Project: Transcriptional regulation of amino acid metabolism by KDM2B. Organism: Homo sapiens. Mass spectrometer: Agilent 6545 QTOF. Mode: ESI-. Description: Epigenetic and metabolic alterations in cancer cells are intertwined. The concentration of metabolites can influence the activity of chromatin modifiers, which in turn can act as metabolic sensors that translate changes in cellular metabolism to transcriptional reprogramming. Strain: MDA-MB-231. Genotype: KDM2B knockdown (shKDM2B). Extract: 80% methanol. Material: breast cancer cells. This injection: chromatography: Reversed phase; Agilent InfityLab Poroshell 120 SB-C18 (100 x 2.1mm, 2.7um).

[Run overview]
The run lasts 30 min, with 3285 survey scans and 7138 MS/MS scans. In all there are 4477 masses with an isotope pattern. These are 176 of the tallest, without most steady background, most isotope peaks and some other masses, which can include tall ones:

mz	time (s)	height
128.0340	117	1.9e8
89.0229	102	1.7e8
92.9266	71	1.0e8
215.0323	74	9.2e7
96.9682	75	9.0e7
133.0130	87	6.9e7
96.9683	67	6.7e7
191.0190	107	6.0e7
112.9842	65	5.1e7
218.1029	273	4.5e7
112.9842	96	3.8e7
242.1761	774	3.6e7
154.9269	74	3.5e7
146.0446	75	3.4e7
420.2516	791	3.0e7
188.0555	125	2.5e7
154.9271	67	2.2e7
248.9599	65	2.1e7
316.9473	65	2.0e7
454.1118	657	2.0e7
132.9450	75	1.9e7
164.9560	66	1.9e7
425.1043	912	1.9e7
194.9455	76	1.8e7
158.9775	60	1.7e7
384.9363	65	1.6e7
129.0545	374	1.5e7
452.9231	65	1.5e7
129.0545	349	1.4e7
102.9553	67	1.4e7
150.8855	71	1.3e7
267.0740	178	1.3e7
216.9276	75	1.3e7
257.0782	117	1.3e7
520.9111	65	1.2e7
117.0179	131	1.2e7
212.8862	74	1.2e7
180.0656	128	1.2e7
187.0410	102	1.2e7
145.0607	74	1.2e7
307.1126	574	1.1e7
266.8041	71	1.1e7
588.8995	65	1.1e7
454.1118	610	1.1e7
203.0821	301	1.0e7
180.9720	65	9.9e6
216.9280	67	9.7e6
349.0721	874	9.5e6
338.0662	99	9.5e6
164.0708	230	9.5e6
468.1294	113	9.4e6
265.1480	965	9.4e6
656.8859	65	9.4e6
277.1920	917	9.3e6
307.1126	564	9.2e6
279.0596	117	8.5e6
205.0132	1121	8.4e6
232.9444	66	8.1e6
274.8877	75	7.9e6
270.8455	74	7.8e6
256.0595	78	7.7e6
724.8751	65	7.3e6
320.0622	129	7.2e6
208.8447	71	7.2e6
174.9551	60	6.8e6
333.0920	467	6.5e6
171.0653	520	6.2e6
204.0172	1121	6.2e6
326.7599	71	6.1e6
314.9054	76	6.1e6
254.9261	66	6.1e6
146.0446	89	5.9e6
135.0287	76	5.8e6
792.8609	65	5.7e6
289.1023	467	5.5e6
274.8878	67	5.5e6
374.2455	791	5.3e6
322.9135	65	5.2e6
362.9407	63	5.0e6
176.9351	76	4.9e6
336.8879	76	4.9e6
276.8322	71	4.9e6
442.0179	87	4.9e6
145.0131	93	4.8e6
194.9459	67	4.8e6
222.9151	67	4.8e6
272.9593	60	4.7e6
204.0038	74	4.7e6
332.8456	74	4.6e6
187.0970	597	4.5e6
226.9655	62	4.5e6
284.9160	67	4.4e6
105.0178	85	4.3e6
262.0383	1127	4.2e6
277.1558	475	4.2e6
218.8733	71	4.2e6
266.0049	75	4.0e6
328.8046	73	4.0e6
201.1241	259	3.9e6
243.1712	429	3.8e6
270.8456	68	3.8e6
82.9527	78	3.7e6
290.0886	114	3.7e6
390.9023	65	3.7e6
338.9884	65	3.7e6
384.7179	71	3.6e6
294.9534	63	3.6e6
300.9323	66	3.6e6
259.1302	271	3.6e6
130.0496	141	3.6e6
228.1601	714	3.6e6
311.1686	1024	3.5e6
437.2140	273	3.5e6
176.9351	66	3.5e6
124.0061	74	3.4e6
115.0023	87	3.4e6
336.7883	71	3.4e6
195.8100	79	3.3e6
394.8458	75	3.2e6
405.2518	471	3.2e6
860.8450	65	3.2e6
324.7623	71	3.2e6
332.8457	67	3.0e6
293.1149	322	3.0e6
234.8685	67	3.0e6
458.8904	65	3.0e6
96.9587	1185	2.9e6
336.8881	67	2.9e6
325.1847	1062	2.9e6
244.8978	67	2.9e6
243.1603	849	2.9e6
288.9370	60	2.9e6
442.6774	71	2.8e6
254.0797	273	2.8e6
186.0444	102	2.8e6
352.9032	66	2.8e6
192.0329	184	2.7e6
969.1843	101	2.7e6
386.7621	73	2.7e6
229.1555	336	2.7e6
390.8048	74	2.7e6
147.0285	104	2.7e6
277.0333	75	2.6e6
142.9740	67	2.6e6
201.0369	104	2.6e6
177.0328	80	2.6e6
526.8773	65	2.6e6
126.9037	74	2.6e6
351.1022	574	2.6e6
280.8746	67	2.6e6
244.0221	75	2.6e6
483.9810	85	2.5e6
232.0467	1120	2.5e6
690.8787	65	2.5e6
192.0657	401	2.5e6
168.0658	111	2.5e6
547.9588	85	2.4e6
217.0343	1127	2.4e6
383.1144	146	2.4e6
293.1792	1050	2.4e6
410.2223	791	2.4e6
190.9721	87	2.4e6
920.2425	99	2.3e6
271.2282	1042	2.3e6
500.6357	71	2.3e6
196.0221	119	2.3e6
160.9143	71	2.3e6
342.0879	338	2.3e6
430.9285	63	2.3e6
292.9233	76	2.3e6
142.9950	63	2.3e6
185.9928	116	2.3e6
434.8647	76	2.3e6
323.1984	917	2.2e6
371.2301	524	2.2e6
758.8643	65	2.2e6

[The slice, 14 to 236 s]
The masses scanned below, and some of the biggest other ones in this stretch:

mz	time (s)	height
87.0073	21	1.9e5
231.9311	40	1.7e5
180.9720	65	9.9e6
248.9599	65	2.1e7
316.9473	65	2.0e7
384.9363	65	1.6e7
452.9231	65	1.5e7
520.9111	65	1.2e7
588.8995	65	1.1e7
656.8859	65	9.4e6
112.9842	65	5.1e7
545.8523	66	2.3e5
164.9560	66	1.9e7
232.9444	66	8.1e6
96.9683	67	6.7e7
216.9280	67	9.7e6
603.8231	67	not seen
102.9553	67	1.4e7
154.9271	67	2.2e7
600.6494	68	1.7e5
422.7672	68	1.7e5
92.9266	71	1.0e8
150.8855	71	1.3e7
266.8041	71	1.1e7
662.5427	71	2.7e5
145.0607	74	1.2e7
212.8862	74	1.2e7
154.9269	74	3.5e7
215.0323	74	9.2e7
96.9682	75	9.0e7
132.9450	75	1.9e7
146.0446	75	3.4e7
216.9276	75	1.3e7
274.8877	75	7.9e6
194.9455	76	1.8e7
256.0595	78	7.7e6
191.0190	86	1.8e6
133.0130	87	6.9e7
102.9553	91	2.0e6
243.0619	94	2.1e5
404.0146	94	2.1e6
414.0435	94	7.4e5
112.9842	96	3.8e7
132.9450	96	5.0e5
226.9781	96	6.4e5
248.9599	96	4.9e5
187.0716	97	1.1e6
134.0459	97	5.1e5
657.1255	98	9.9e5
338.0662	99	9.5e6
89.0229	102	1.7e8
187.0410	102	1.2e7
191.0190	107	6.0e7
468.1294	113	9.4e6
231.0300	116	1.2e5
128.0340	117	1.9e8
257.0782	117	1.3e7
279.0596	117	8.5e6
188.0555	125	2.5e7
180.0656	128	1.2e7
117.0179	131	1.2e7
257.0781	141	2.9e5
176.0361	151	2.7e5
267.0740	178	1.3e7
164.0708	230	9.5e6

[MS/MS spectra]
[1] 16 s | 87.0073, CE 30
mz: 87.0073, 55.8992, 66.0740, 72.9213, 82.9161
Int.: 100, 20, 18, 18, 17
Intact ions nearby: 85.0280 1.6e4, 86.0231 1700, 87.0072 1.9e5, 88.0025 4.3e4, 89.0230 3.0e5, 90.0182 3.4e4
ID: Reads as inorganic or metal-containing ion.

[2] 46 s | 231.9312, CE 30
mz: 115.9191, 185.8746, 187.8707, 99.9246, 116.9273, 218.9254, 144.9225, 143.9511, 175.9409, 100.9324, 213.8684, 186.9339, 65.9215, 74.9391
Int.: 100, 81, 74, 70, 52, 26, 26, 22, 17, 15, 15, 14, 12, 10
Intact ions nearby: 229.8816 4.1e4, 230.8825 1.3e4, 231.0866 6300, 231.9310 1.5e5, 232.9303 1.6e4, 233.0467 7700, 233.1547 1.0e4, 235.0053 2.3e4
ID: Reads as inorganic or metal-containing ion.

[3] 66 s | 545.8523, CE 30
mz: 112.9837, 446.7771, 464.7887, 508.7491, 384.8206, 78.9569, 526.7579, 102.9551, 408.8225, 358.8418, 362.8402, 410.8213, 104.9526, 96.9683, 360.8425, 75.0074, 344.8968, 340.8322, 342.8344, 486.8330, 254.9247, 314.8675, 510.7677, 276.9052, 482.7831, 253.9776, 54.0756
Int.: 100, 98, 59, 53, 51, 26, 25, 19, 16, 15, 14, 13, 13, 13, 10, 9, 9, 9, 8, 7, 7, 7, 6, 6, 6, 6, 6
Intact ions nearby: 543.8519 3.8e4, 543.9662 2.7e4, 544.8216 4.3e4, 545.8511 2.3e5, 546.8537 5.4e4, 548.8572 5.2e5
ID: Reads as inorganic or metal-containing ion.

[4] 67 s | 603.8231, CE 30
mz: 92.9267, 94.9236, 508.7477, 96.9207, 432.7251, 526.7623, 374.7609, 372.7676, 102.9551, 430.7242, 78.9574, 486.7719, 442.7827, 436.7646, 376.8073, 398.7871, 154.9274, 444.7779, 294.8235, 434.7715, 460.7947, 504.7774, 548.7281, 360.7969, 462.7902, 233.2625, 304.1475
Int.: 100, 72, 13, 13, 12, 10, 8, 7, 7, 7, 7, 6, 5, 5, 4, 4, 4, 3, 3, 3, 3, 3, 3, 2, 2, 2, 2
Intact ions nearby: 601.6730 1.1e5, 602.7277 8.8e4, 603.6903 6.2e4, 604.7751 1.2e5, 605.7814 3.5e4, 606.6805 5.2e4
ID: Reads as inorganic or metal-containing ion.

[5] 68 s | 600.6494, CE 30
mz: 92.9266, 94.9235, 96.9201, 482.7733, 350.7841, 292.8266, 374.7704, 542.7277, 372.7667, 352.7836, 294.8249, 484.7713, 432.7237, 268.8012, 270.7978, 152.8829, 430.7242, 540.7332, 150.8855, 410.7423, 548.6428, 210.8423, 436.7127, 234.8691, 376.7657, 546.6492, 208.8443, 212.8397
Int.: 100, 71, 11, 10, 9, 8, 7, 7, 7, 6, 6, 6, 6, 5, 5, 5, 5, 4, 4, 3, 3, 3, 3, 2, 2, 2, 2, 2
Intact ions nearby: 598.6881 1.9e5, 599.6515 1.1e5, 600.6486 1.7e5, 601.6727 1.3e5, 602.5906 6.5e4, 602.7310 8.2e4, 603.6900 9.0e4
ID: Reads as inorganic or metal-containing ion.

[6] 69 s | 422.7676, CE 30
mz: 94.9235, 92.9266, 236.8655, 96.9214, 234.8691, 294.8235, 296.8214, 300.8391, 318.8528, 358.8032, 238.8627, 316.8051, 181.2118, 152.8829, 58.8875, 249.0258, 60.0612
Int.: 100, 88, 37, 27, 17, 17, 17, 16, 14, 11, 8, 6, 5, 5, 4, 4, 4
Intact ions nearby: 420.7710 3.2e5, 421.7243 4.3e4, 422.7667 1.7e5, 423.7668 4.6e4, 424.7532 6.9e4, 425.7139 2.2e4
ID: Reads as inorganic or metal-containing ion.

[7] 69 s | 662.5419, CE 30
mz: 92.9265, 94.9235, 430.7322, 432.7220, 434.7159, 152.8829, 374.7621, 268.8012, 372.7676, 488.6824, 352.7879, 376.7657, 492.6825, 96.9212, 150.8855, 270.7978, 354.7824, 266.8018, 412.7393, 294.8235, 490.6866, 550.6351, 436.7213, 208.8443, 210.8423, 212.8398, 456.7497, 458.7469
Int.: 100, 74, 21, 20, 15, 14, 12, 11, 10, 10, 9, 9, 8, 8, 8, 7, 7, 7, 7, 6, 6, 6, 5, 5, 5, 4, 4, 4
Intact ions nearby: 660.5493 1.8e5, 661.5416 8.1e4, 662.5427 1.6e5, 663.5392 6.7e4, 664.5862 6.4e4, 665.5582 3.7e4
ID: Reads as inorganic or metal-containing ion.

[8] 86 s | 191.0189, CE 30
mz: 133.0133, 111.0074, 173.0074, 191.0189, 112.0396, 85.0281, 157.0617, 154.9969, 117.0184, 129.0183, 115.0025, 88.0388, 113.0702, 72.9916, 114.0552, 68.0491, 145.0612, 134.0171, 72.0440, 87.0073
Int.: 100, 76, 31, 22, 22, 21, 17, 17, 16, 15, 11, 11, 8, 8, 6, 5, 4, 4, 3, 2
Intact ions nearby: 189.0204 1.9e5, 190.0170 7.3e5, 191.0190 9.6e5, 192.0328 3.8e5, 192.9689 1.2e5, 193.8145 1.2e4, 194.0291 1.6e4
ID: Fragments: 173.0074 C6H5O6-, 133.0133 C4H5O5-, 111.0074 C5H3O3-. Composition C6H7O7-; not identified further.

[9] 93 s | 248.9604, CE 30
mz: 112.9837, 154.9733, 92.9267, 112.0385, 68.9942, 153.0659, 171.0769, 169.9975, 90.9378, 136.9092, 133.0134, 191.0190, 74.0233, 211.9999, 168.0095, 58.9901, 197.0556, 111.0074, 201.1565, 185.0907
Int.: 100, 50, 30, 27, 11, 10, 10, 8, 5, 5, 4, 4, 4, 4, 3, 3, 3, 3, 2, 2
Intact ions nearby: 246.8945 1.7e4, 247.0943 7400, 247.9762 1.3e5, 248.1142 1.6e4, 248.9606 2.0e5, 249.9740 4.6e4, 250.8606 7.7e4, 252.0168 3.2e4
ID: Composition C4F6NaO4-; not identified further. This ion alone may not settle the call.

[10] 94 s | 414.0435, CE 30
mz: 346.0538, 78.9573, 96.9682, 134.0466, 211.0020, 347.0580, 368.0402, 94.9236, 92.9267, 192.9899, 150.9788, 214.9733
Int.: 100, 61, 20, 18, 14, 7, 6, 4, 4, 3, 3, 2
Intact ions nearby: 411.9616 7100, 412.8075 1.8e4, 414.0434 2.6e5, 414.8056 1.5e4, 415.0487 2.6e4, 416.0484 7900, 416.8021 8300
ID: Composition C11H14N5NaO9P-; not identified further. This ion alone may not settle the call.

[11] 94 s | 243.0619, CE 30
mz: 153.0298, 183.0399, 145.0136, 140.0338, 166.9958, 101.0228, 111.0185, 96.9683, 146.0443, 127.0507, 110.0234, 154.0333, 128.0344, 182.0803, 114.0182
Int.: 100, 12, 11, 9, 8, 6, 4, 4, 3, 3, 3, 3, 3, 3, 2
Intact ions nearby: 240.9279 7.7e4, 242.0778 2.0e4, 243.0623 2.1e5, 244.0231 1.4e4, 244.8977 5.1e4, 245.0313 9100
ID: Fragments: 183.0399 C7H7N2O4-, 153.0298 C6H5N2O3-. Tentative: Pseudouridine (C9H12N2O6, [M-H]-), C(O)C1OC(c2cnc(O)nc2O)C(O)C1O, or a close isomer.

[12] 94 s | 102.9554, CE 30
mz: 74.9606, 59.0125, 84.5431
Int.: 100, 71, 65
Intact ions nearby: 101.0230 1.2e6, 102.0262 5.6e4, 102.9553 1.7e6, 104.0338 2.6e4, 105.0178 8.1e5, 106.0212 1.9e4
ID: Reads as inorganic or metal-containing ion. A better scan would help confirm this.

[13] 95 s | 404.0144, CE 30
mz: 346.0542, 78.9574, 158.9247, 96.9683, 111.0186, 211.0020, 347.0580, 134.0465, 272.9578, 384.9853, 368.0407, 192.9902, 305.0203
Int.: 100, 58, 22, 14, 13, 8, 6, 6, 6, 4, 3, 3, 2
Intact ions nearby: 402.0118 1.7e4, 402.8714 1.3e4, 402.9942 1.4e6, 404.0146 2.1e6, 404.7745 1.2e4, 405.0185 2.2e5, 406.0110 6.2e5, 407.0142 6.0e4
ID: Tentative composition C10H13ClN5NaO7P-. This ion alone may not settle the call.

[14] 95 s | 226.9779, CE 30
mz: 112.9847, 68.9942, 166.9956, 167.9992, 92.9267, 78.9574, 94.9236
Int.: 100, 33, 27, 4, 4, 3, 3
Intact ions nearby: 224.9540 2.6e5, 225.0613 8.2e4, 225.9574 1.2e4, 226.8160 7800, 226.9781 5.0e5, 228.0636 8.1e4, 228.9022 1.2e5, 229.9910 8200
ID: Tentative composition C4HF6O4-.

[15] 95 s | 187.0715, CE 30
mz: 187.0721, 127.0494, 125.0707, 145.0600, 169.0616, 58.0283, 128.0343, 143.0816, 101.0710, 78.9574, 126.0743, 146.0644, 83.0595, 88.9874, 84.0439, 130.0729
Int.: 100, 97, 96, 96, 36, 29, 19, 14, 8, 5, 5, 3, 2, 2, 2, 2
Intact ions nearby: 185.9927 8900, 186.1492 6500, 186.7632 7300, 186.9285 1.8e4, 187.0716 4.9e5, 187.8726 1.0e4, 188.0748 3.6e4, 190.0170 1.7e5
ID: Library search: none. No confident formula. Neutral losses: C2H2O to 145.0600, CO2 to 143.0816, C2H4O2 to 127.0494, C5H7NO3 to 58.0283.

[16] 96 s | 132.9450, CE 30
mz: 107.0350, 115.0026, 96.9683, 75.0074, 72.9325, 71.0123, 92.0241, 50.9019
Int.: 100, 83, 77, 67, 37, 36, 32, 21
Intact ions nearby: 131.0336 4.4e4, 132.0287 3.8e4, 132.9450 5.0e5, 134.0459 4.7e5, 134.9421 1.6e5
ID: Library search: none. No confident formula. Neutral losses: HCl to 96.9683.

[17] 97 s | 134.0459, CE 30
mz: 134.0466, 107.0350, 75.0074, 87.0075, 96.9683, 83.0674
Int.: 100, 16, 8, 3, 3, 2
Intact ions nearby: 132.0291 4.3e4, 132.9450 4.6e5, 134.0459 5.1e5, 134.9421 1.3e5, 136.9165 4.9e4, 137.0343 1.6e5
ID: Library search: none. No confident formula. Neutral losses: HCN to 107.0350.

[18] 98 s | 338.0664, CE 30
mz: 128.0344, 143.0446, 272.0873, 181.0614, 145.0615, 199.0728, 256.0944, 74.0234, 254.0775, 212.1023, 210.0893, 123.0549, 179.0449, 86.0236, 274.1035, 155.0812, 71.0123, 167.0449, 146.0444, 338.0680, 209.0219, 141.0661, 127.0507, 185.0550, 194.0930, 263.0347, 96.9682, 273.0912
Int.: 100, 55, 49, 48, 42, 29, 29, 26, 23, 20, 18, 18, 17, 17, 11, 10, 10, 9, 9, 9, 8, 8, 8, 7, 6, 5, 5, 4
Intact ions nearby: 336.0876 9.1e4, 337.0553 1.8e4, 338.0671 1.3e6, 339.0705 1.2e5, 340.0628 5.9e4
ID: Assigned ions: 272.0873 C10H14N3O6-, 181.0614 C8H9N2O3-, 145.0615 C5H9N2O3-, 143.0446 C5H7N2O3-, 128.0344 C5H6NO3-, 74.0234 C2H4NO2-. Likely NC(CCC(=O)NC(CS(=O)O)C(=O)NCC(=O)O)C(=O)O or a close isomer (C10H17N3O8S, [M-H]-).

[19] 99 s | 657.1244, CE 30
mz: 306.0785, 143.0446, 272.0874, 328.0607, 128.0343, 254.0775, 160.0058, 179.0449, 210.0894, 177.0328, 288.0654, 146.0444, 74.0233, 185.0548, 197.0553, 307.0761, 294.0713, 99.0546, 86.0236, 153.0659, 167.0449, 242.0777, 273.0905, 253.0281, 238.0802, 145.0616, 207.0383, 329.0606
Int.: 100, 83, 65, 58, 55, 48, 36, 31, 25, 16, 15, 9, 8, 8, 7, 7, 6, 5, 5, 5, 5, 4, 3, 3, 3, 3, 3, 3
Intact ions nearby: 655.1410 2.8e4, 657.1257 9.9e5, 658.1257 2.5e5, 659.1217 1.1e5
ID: The ion at 328.0607 would be the monomer if this is a proton-bound dimer. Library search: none. No confident formula.

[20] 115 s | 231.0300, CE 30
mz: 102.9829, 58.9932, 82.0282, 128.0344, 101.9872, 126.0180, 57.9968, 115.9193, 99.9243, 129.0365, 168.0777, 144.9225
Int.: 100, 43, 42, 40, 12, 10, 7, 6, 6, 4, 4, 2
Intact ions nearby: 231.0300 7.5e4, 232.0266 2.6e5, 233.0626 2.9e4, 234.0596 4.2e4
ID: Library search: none. No confident formula. Neutral losses: C5H7NO3 to 101.9872.

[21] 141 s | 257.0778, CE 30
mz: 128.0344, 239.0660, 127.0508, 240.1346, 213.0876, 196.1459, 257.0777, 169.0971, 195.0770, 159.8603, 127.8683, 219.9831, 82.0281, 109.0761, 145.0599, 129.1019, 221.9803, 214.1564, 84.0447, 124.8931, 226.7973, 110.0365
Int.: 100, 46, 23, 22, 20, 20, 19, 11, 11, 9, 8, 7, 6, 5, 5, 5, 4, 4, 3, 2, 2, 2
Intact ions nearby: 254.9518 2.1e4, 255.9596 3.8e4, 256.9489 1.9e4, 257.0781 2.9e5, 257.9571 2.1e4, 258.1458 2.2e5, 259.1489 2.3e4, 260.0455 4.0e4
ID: Tentative composition C10H13N2O6-. This ion alone may not settle the call.

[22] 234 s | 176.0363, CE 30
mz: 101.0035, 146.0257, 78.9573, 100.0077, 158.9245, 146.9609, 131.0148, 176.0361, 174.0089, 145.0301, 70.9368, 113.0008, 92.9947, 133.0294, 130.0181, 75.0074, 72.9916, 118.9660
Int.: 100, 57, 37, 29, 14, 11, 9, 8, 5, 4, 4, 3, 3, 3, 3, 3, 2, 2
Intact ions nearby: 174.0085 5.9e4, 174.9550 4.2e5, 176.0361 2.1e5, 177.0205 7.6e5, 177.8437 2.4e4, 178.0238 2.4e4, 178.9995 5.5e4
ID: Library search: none. No confident formula. Neutral losses: CH2O to 146.0257, C2H5NO2 to 101.0035.

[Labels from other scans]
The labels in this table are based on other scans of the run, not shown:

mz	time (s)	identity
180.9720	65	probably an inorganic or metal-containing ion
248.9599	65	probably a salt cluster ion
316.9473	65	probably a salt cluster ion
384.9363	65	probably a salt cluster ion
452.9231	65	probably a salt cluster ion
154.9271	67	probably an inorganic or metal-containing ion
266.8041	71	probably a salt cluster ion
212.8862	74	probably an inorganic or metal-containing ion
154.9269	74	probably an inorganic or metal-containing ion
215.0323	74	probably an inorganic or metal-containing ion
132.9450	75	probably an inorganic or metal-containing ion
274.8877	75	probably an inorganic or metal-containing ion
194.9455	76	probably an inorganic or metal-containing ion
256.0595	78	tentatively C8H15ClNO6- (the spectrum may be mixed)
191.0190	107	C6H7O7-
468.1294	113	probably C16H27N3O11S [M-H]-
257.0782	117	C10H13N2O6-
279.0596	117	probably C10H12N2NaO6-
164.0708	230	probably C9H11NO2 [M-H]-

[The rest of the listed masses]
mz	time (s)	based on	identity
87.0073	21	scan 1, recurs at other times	probably an inorganic or metal-containing ion (perhaps background, or a peak's tail)
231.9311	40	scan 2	probably an inorganic or metal-containing ion
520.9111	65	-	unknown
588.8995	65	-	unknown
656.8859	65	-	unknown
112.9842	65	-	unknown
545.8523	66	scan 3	probably an inorganic or metal-containing ion
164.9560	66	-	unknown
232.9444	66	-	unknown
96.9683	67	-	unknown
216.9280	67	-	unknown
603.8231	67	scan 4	probably an inorganic or metal-containing ion (not in the survey scan, so doubtful)
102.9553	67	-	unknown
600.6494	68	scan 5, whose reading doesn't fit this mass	unknown
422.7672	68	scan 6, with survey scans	probably an isotope peak of 420.7709
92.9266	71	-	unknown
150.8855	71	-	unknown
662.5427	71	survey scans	probably an isotope peak of 660.5480
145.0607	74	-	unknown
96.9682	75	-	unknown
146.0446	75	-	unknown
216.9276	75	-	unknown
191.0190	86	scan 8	C6H7O7-
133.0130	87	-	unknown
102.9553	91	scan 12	probably an inorganic or metal-containing ion
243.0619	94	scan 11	tentatively Pseudouridine or an isomer, C9H12N2O6 [M-H]-
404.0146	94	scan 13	tentatively C10H13ClN5NaO7P-
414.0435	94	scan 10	probably C11H14N5NaO9P-
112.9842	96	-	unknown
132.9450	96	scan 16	unknown
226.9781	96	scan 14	tentatively C4HF6O4-
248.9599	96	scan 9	probably C4F6NaO4-
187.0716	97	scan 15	unknown
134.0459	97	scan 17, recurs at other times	unknown (perhaps background, or a peak's tail)
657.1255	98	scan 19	unknown
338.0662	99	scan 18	likely NC(CCC(=O)NC(CS(=O)O)C(=O)NCC(=O)O)C(=O)O or an isomer, C10H17N3O8S [M-H]-
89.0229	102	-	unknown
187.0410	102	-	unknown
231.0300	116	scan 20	unknown
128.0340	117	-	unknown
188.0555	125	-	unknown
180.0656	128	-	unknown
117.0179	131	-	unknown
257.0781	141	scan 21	tentatively C10H13N2O6-
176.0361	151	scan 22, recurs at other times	unknown (perhaps background, or a peak's tail)
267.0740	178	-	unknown